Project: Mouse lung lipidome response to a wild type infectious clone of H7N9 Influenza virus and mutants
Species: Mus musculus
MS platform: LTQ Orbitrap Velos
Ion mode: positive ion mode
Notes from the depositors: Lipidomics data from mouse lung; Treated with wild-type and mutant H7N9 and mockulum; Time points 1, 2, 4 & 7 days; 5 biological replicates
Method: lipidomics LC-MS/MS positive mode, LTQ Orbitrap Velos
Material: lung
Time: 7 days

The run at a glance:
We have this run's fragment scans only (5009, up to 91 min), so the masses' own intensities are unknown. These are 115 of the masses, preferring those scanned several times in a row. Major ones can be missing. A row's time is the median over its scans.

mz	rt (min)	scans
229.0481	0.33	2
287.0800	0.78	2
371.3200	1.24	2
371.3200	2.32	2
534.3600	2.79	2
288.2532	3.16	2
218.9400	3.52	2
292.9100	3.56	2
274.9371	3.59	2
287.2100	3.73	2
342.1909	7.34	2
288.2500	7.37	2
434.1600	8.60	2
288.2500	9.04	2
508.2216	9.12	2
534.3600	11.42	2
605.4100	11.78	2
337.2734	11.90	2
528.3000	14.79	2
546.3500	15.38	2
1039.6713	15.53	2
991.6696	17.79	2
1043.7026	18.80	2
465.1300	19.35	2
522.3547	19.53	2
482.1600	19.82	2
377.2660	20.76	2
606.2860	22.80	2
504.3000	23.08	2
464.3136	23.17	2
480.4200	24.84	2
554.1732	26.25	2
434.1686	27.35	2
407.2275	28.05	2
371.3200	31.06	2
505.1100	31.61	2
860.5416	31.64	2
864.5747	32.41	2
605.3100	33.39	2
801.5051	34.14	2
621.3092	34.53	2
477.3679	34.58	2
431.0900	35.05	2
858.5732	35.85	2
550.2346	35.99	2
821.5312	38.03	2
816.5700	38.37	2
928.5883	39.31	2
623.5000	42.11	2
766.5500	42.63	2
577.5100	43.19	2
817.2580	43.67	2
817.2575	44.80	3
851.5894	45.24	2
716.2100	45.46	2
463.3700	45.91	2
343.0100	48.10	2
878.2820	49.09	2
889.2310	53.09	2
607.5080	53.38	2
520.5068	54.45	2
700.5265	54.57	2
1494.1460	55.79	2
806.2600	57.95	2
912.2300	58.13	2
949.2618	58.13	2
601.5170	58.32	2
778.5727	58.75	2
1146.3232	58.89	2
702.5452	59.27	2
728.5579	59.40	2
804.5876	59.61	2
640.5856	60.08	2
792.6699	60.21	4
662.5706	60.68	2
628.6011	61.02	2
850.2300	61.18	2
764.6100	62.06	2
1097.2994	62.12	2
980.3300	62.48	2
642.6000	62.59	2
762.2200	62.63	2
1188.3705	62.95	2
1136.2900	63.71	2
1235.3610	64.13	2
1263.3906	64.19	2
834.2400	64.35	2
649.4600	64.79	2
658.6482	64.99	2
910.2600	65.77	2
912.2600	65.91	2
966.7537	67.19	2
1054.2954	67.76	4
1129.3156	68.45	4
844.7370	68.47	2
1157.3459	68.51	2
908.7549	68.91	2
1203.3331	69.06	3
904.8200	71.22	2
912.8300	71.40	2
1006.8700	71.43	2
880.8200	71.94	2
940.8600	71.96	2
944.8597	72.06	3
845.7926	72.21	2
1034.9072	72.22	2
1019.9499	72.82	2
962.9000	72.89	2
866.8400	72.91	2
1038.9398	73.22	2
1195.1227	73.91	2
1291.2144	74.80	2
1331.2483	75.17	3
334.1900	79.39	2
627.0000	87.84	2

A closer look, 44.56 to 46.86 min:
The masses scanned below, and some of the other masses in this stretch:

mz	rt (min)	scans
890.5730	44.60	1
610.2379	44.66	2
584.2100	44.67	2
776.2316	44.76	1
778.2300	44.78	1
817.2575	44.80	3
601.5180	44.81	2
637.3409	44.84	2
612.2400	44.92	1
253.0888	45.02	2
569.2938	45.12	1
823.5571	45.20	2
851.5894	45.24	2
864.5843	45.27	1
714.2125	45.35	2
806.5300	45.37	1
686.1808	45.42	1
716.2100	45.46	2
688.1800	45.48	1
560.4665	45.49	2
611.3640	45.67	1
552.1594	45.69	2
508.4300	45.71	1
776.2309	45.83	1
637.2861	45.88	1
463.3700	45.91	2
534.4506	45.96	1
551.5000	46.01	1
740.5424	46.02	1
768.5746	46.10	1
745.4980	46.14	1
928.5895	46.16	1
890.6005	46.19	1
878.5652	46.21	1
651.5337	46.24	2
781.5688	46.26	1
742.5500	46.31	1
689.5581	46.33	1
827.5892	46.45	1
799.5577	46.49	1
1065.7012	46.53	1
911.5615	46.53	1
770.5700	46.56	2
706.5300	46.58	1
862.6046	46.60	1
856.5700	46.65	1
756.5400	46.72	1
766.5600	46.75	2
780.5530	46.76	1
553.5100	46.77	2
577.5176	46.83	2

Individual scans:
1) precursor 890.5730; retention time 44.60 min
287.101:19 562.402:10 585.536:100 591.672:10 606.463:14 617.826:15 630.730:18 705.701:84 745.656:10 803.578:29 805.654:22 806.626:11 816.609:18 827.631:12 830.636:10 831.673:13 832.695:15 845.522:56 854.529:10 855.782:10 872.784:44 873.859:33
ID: Best ion formula, uncertain: C46H85NO13P+. Much of the strong signal is not assigned to this ion.

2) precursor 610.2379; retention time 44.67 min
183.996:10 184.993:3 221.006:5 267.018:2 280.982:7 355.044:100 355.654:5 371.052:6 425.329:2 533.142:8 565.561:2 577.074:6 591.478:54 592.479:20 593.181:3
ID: Reads as siloxane background ion. This scan alone may not settle the call. Estimated probability 0.93.

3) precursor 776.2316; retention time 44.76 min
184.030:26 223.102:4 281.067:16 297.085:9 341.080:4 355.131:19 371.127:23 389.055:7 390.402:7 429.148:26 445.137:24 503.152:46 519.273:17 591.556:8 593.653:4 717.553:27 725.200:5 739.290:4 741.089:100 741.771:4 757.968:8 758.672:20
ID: Reads as siloxane background ion. This scan alone may not settle the call. Estimated probability 0.93.

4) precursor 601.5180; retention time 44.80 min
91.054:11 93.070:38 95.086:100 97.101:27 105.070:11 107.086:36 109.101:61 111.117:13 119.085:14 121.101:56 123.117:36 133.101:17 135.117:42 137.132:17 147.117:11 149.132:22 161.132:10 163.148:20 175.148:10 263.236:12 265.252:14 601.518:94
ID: C39H69O4+; most likely C39H70O5 as [M+H-H2O]+. No structure assigned. Estimated probability 0.83.
Peak assignments:
601.518 = precursor
265.252 = C18H33O+
263.236 = C18H31O+
175.148 = C13H19+
163.148 = C12H19+
161.132 = C12H17+
149.132 = C11H17+
147.117 = C11H15+
137.132 = C10H17+
135.117 = C10H15+
133.101 = C10H13+
123.117 = C9H15+
121.101 = C9H13+
119.085 = C9H11+
111.117 = C8H15+
109.101 = C8H13+
107.086 = C8H11+
105.070 = C8H9+
97.101 = C7H13+
95.086 = C7H11+
93.070 = C7H9+
91.054 = C7H7+

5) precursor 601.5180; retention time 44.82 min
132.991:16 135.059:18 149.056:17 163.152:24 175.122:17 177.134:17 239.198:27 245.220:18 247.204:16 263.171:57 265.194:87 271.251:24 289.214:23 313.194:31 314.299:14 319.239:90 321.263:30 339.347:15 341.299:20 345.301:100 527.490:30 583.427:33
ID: Ion formula C39H69O4+; adduct and structure open. This scan alone may not settle the call.

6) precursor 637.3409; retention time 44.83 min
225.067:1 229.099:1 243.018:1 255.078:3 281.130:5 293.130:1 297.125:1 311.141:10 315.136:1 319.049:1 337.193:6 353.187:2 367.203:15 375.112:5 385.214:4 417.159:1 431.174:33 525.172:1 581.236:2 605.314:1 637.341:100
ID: Candidate ion formulas, none certain: C34H55O7P2+ 0.44.

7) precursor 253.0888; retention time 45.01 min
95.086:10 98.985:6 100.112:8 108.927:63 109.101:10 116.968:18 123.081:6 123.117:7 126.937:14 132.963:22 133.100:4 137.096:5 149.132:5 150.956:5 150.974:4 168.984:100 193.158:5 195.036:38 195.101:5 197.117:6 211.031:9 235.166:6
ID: By mass alone: 123.117 C9H15+, 123.081 C8H11O+, 109.101 C8H13+, 95.086 C7H11+.

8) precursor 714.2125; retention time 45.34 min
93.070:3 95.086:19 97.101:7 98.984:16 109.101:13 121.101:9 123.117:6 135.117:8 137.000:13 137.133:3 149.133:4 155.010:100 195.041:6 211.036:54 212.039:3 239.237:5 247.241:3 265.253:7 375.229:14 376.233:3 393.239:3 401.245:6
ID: By mass alone: 135.117 C10H15+, 123.117 C9H15+, 121.101 C9H13+, 109.101 C8H13+, 97.101 C7H13+, 95.086 C7H11+.

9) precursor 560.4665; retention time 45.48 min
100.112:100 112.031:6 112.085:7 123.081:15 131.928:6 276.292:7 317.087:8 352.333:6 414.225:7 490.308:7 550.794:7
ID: Best ion formula, uncertain: C35H62NO4+. Estimated probability 0.72.
Peak assignments:
123.081 = C8H11O+
100.112 = C6H14N+

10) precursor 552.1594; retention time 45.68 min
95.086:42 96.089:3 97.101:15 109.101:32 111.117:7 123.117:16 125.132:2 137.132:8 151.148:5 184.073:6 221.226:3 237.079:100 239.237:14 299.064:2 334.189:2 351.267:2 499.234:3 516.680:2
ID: By mass alone: 151.148 C11H19+, 137.132 C10H17+, 123.117 C9H15+, 111.117 C8H15+, 109.101 C8H13+, 97.101 C7H13+, 95.086 C7H11+. Candidate ion formulas, none certain: C20H31N3O13P+ 0.12.

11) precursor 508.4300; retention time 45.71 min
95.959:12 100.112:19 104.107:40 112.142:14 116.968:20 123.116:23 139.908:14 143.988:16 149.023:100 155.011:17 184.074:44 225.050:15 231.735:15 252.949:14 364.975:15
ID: By mass alone: 123.116 C9H15+, 104.107 C5H14NO+, 100.112 C6H14N+.

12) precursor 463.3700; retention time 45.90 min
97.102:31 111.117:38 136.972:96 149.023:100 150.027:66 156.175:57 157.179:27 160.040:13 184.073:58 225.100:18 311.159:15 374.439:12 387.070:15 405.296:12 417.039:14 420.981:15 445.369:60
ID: By mass alone: 156.175 C10H22N+, 111.117 C8H15+, 97.102 C7H13+.

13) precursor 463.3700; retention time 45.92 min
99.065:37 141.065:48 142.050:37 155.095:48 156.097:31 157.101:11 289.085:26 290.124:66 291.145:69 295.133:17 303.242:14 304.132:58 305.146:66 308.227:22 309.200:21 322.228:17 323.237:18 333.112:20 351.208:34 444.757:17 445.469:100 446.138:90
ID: By mass alone: 142.050 C6H8NO3+, 141.065 C6H9N2O2+.

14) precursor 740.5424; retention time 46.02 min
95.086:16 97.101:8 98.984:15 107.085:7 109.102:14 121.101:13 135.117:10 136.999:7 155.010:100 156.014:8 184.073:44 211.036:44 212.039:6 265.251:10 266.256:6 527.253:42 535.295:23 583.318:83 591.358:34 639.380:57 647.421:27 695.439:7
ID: By mass alone: 135.117 C10H15+, 121.101 C9H13+, 109.102 C8H13+, 107.085 C8H11+, 97.101 C7H13+, 95.086 C7H11+.

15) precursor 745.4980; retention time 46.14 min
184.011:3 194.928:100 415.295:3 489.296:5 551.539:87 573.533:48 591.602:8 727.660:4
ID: Best ion formula, uncertain: C38H75NaO10P+. This scan alone may not settle the call.

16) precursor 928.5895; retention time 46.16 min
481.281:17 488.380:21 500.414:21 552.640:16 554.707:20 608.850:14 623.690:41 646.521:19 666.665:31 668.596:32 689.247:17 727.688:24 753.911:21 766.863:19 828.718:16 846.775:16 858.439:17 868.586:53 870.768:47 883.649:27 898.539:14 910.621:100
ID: Best ion formula, uncertain: C49H87NO13P+. Much of the strong signal is not assigned to this ion.

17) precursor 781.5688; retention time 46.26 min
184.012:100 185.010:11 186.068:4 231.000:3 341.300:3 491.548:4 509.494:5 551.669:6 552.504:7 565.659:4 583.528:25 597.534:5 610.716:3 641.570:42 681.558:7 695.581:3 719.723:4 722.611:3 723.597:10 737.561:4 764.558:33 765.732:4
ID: Tentatively the lipid PS 34:0 (C40H78NO10P, [M+NH4]+). Estimated probability 0.59.
Peak assignments:
641.570 = C39H77O6+
583.528 = C36H71O5+
184.012 = C6H4N2O5+•

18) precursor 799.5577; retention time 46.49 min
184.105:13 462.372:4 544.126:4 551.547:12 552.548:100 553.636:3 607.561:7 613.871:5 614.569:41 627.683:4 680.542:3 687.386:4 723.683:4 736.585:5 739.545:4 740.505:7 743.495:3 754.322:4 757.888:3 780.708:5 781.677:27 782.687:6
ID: Best ion formula, uncertain: C43H80N2O9P+. This ion alone may not settle the call. Estimated probability 0.50.
Peak assignments:
462.372 = C25H53NO4P+

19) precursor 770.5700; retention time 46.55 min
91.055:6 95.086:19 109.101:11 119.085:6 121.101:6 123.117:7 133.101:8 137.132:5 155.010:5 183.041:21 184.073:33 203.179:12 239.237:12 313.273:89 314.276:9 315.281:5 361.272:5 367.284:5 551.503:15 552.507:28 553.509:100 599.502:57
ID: Probably PE 38:3, C43H80NO8P, as [M+H]+. Estimated probability 0.82.
Peak assignments:
599.502 = C39H67O4+
551.503 = C35H67O4+
367.284 = C22H39O4+
313.273 = C19H37O3+
239.237 = C16H31O+
203.179 = C15H23+
184.073 = C5H15NO4P+
183.041 = C5H12O5P+
155.010 = C3H8O5P+
137.132 = C10H17+
133.101 = C10H13+
123.117 = C9H15+
121.101 = C9H13+
119.085 = C9H11+
109.101 = C8H13+
95.086 = C7H11+
91.055 = C7H7+

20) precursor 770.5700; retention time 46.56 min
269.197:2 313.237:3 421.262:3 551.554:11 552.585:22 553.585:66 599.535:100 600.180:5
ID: Best ion formula, uncertain: C43H81NO8P+. This scan alone may not settle the call.

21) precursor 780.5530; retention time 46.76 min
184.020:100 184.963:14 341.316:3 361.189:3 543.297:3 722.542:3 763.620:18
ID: Best ion formula, uncertain: C44H79NO8P+.

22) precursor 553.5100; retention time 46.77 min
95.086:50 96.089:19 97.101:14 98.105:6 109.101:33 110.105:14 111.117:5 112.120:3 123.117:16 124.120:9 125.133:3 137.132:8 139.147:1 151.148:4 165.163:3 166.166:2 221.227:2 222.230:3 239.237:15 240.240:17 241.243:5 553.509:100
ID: By mass alone: 165.163 C12H21+, 151.148 C11H19+, 137.132 C10H17+, 125.133 C9H17+, 123.117 C9H15+, 111.117 C8H15+, 109.101 C8H13+, 97.101 C7H13+, 95.086 C7H11+.

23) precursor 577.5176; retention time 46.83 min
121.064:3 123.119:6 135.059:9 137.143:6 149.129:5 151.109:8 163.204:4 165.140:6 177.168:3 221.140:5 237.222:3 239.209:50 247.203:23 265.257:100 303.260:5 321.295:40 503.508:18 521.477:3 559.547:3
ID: Ion formula C37H69O4+; adduct and structure open. This scan alone may not settle the call.

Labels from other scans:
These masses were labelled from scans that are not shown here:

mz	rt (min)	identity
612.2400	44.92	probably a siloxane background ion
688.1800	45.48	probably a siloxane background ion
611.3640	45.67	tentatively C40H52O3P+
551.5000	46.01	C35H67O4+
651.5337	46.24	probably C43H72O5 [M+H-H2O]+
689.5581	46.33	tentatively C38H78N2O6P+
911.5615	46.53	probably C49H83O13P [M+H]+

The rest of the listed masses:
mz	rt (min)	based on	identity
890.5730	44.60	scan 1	tentatively C46H85NO13P+ (the spectrum may be mixed)
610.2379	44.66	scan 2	probably a siloxane background ion
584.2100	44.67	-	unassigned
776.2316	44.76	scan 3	probably a siloxane background ion
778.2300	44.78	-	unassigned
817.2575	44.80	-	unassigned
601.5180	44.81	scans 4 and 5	probably C39H70O5 [M+H-H2O]+
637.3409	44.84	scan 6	unassigned
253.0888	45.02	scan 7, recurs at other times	unassigned (perhaps background, or a peak's tail)
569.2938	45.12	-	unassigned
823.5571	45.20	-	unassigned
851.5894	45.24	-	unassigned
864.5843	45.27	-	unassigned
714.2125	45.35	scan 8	unassigned
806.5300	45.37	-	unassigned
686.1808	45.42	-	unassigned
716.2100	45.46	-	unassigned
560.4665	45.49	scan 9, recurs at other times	tentatively C35H62NO4+ (perhaps background, or a peak's tail)
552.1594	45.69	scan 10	unassigned
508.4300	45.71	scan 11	unassigned
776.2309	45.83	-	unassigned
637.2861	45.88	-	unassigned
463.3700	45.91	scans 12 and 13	unassigned
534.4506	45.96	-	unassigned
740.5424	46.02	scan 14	unassigned
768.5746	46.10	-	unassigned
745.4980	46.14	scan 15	tentatively C38H75NaO10P+
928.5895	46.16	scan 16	tentatively C49H87NO13P+ (the spectrum may be mixed)
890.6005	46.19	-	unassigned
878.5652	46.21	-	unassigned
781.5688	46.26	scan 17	tentatively PS 34:0, C40H78NO10P [M+NH4]+
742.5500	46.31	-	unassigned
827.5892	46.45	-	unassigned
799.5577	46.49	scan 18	tentatively C43H80N2O9P+
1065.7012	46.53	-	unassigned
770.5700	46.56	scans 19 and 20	likely PE 38:3, C43H80NO8P [M+H]+
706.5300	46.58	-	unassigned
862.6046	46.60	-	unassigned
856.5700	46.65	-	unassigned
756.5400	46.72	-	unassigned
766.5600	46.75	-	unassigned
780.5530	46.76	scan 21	tentatively C44H79NO8P+
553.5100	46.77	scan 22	unassigned
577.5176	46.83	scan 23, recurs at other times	probably C37H69O4+ (perhaps background, or a peak's tail)